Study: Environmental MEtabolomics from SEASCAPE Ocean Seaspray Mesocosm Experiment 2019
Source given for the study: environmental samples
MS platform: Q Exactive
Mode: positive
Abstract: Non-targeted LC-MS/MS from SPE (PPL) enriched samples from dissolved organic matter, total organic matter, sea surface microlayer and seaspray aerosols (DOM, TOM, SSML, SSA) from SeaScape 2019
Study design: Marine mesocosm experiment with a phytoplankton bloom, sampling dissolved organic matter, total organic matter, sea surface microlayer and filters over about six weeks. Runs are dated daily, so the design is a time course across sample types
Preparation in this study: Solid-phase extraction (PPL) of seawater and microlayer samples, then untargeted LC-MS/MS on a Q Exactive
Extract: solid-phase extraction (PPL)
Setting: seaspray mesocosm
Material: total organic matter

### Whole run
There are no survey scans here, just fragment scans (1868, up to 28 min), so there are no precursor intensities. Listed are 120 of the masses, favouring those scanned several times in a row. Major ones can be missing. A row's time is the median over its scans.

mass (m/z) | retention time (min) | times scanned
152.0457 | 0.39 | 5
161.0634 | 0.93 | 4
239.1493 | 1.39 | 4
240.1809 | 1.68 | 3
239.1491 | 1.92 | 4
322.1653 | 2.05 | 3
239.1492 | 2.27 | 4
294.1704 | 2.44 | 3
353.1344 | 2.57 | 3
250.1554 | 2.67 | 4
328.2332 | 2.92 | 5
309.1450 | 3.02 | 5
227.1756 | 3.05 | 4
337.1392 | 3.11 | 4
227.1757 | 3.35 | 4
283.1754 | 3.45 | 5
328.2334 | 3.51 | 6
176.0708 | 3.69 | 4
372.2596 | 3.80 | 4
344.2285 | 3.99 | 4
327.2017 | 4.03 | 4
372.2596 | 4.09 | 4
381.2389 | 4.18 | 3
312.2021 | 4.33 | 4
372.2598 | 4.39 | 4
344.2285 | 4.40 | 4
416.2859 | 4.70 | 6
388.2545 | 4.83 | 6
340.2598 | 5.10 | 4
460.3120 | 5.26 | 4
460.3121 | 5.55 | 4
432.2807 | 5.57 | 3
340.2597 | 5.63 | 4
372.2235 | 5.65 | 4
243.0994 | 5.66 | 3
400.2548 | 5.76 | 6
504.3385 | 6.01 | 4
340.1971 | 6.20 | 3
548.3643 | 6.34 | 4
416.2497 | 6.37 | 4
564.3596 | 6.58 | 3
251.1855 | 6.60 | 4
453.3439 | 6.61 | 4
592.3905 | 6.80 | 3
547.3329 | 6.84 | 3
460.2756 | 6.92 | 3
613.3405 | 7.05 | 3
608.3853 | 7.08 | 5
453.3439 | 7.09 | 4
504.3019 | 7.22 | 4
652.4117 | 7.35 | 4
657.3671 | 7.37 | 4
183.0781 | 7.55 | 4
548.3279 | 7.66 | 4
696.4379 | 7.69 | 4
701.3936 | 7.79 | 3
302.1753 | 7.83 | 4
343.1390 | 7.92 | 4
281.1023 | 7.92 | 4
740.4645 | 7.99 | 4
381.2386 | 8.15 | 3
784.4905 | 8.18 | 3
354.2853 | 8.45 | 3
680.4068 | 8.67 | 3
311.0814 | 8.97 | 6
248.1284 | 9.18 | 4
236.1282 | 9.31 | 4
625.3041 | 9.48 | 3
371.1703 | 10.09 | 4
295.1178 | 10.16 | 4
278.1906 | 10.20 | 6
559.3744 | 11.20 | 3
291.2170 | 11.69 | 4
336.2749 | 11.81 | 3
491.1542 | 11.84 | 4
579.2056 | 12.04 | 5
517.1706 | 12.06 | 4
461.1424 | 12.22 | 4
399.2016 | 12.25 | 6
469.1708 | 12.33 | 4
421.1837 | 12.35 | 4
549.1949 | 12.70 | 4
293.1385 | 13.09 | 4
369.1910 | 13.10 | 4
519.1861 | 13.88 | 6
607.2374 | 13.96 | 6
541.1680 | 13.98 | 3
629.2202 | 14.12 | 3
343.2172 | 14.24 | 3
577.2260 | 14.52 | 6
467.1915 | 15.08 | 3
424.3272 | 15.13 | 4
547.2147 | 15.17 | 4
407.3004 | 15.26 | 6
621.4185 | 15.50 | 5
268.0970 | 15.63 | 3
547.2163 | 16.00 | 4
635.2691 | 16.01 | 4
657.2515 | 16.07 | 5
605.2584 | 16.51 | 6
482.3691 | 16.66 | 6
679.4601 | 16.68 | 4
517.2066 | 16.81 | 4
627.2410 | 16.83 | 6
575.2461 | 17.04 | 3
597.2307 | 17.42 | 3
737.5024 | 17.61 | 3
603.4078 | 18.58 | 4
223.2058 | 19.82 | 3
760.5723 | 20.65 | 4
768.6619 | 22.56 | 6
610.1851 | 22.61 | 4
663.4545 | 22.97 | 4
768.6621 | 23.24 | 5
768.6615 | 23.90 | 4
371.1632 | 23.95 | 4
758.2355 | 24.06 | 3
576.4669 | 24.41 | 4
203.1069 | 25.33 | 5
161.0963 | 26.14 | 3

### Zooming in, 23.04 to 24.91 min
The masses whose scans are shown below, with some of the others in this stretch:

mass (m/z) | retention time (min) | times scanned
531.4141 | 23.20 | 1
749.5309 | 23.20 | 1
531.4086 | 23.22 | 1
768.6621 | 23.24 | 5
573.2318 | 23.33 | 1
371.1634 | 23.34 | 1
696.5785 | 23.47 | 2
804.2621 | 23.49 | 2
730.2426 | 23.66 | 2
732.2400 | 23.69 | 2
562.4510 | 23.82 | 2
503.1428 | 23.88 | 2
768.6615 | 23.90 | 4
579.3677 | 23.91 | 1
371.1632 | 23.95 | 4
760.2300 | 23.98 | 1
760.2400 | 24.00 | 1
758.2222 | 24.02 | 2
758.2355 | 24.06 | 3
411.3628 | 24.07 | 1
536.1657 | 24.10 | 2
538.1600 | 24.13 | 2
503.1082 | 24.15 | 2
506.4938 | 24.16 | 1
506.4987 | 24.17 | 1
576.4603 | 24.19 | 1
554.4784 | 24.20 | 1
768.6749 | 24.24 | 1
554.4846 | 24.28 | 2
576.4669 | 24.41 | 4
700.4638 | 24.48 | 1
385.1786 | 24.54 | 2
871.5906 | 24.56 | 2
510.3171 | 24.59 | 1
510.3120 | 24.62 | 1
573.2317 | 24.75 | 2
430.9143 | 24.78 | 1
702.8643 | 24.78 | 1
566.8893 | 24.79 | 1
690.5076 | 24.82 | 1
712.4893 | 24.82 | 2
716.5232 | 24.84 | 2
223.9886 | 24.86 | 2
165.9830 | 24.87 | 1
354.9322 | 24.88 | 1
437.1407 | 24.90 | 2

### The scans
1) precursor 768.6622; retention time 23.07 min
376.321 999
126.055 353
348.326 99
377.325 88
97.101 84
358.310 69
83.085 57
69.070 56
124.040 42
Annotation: Tentative composition C48H86N3O4+. Confidence 0.57.
Peaks:
  69.070 C5H9+
  83.085 C6H11+
  97.101 C7H13+
  124.040 C6H6NO2+
  126.055 C6H8NO2+
  348.326 C23H42NO+
  358.310 C24H40NO+
  376.321 C24H42NO2+

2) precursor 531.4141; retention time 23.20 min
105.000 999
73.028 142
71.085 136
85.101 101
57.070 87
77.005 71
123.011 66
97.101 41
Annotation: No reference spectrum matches. Formula: undetermined. Small ions: 85.101 C6H13+, 73.028 C3H5O2+, 71.085 C5H11+, 57.070 C4H9+.

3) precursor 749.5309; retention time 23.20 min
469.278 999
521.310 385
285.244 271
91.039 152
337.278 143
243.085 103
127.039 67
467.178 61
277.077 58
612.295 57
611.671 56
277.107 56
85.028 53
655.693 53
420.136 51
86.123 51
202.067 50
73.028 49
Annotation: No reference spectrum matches. Formula: undetermined. Small ions: 127.039 C6H7O3+, 91.039 C3H7O3+, 85.028 C4H5O2+.

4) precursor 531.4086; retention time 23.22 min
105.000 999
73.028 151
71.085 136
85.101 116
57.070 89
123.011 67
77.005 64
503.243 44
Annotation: Likely CCCCCCCCCCCCOC(=O)CCSCCC(=O)OCCCCCCC(O)CCCCC or a close isomer (C30H58O5S, [M+H]+). Confidence 0.86.
Peaks:
  57.070 C4H9+
  71.085 C5H11+
  73.028 C3H5O2+
  77.005 C2H5OS+
  85.101 C6H13+
  105.000 C3H5O2S+
  123.011 C3H7O3S+

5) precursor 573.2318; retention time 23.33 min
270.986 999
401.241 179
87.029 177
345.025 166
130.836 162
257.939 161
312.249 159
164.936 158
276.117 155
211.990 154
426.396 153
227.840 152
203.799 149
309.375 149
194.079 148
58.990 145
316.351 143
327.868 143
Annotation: Tentative composition C28H38NaO11+. This scan alone may not settle the call.

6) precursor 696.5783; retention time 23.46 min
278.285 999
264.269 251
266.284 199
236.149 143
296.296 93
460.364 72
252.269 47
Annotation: [M+H]+ of DGTS 31:1, C41H77NO7 (rule-based lipid annotation). Only the total of carbons and double bonds is known.
Peaks:
  236.149 C10H22NO5+
  252.269 C17H34N+
  264.269 C18H34N+
  266.284 C18H36N+
  278.285 C19H36N+
  296.296 C19H38NO+
  460.364 C25H50NO6+

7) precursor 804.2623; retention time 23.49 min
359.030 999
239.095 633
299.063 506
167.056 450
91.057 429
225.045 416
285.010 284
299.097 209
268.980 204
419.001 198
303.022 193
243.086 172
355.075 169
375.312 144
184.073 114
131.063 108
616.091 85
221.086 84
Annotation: Likely siloxane background ion. Confidence 0.95.

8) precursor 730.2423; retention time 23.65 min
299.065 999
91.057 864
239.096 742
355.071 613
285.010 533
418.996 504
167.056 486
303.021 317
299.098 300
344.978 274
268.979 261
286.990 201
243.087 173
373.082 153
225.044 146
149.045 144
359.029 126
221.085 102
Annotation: Likely siloxane background ion. Confidence 0.95.

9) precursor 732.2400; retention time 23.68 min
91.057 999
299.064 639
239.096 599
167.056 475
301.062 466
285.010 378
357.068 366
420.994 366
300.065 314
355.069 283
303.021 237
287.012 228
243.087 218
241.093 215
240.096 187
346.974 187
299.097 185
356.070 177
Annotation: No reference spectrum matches. Formula: undetermined.

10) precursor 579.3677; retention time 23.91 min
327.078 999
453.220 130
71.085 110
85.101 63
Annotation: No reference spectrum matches. Formula: undetermined. Small ions: 85.101 C6H13+, 71.085 C5H11+.

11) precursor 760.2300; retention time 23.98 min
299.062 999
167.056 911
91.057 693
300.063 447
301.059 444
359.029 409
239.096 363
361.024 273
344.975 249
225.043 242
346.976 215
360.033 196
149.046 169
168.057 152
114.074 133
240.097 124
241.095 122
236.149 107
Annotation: Likely siloxane background ion. Confidence 0.95.

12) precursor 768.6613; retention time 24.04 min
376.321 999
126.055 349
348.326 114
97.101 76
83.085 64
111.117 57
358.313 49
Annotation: Tentative composition C48H86N3O4+. Confidence 0.57.
Peaks:
  83.085 C6H11+
  97.101 C7H13+
  111.117 C8H15+
  126.055 C6H8NO2+
  348.326 C23H42NO+
  376.321 C24H42NO2+

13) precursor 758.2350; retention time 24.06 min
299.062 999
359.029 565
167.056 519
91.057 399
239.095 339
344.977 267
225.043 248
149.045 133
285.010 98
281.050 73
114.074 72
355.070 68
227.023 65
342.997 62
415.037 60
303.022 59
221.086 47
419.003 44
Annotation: Likely siloxane background ion. Confidence 0.95.

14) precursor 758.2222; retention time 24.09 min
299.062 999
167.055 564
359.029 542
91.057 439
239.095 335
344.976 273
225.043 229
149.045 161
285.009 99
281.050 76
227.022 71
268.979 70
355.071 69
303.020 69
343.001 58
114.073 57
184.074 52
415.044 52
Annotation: Likely siloxane background ion. Confidence 0.95.

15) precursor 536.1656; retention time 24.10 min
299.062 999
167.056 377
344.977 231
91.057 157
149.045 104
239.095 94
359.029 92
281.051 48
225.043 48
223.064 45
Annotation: Likely siloxane background ion. Confidence 0.95.

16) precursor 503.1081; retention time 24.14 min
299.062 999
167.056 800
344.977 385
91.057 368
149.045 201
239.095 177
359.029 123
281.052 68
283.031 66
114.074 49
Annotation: Likely siloxane background ion. Confidence 0.95.

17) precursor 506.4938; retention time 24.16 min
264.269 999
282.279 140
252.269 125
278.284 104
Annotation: Lipid: Cer 18:1;O2/15:0 (C33H65NO3, [M+H-H2O]+). Double-bond positions are not determined.
Peaks:
  252.269 C17H34N+
  264.269 C18H34N+
  278.284 C19H36N+
  282.279 C18H36NO+

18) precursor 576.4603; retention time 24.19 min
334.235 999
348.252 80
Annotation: C33H63NNaO5+; most likely C33H63NO5 as [M+Na]+. No structure assigned. This scan alone may not settle the call. Confidence 0.92.
Possible structures for C33H63NO5 [M+Na]+ (probability):
  17% CC(C)CCCCCCCCCCCC(CC(=O)NCC(=O)O)OC(=O)CCCCCCCCCCC(C)C
  8% 2-(9-tetradecanoyloxyheptadecanoylamino)acetic acid, CCCCCCCCCCCCCC(=O)OC(CCCCCCCC)CCCCCCCC(=O)NCC(=O)O
  3% CCCCCCCCCCCCCC(=O)OC(CCCCCCCCCCCC(C)C)CC(=O)NCC(=O)O
  72% not listed
Peaks:
  334.235 C18H33NNaO3+
  348.252 C19H35NNaO3+

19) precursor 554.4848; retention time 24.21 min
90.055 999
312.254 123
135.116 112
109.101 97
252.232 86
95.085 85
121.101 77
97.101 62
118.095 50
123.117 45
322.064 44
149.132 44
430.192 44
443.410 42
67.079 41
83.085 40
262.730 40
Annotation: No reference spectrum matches. Formula: undetermined. Small ions: 121.101 C9H13+, 109.101 C8H13+, 97.101 C7H13+, 95.085 C7H11+, 90.055 C3H8NO2+.

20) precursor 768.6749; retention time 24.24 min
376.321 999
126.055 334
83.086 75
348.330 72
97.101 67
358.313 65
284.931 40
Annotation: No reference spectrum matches. Formula: undetermined. Small ions: 126.055 C6H8NO2+, 97.101 C7H13+, 83.086 C6H11+.

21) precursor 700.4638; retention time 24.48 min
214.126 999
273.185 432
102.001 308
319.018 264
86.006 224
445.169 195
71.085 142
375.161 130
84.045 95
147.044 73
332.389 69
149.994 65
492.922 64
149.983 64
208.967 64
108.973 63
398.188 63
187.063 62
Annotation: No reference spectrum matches. Formula: undetermined. Small ions: 84.045 C4H6NO+, 71.085 C5H11+.

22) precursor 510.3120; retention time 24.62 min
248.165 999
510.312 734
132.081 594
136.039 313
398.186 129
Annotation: [M+H]+ of C33H39N3O2, probably Cyasorb, CCCCCCCCOc1ccc(-c2nc(-c3ccc(C)cc3C)nc(-c3ccc(C)cc3C)n2)c(O)c1. Confidence 0.82.
Possible structures for C33H39N3O2 [M+H]+ (probability):
  82% Cyasorb, CCCCCCCCOc1ccc(-c2nc(-c3ccc(C)cc3C)nc(-c3ccc(C)cc3C)n2)c(O)c1
  3% CCCCC(CC)COc1ccc(-c2nc(-c3ccc(C)cc3C)nc(-c3ccc(C)cc3C)n2)c(O)c1
  15% not listed
Peaks:
  132.081 C9H10N+
  136.039 C7H6NO2+
  248.165 C15H22NO2+
  398.186 C25H24N3O2+
  510.312 C33H40N3O2+ precursor

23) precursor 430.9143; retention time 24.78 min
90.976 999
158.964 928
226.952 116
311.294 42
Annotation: Likely salt cluster ion. Confidence 0.84.

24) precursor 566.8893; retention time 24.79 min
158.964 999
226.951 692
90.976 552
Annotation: Likely salt cluster ion. Confidence 0.80.

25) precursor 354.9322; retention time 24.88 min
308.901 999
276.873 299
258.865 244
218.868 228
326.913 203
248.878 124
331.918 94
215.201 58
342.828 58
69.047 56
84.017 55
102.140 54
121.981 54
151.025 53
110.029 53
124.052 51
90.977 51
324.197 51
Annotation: Likely inorganic or metal-containing ion. Confidence 0.80.

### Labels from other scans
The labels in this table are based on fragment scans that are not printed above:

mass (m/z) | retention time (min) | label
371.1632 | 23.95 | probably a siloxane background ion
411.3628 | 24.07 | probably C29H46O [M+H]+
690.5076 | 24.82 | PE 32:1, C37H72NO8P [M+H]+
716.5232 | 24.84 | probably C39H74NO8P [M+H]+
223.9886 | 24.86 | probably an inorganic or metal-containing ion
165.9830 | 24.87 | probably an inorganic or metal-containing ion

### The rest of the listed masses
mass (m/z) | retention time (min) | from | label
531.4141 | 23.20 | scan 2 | unassigned
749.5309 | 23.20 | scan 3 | unassigned
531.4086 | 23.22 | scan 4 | likely CCCCCCCCCCCCOC(=O)CCSCCC(=O)OCCCCCCC(O)CCCCC or an isomer, C30H58O5S [M+H]+, usually a lab contaminant
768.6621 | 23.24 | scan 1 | tentatively C48H86N3O4+
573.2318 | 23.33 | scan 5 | tentatively C28H38NaO11+
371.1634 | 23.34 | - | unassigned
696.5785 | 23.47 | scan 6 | DGTS 31:1, C41H77NO7 [M+H]+
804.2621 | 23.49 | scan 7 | probably a siloxane background ion
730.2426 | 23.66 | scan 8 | probably a siloxane background ion
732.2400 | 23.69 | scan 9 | unassigned
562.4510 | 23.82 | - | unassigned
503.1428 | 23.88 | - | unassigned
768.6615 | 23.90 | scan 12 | tentatively C48H86N3O4+
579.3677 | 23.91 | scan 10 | unassigned
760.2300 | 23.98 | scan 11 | probably a siloxane background ion
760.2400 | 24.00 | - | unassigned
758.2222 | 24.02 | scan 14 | probably a siloxane background ion
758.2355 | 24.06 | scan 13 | probably a siloxane background ion
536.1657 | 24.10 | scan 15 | probably a siloxane background ion
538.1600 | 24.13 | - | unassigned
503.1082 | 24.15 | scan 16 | probably a siloxane background ion
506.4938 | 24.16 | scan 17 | Cer 18:1;O2/15:0, C33H65NO3 [M+H-H2O]+
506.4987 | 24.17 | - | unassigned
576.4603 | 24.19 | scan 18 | probably C33H63NO5 [M+Na]+
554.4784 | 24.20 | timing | probably [M+H]+ of the molecule that gives 576.4603 (C33H63NO5)
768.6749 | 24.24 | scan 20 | unassigned
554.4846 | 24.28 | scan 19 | unassigned
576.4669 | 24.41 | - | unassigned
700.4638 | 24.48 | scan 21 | unassigned
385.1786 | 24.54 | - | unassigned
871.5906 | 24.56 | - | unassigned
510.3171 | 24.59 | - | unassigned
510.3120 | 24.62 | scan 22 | likely Cyasorb, C33H39N3O2 [M+H]+, usually a lab contaminant
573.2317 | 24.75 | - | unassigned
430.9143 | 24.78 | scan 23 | probably a salt cluster ion
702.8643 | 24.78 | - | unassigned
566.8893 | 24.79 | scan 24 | probably a salt cluster ion
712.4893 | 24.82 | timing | probably [M+Na]+ of the molecule that gives 690.5076 (PE 32:1)
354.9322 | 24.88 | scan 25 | probably an inorganic or metal-containing ion
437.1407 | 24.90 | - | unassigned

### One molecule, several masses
- At 24.19 min, 2 masses probably come from one molecule, C33H63NO5: 576.4603 [M+Na]+ and 554.4784 [M+H]+.
- At 24.82 min, 2 masses probably come from one molecule, PE 32:1 (C37H72NO8P): 690.5076 [M+H]+ and 712.4893 [M+Na]+.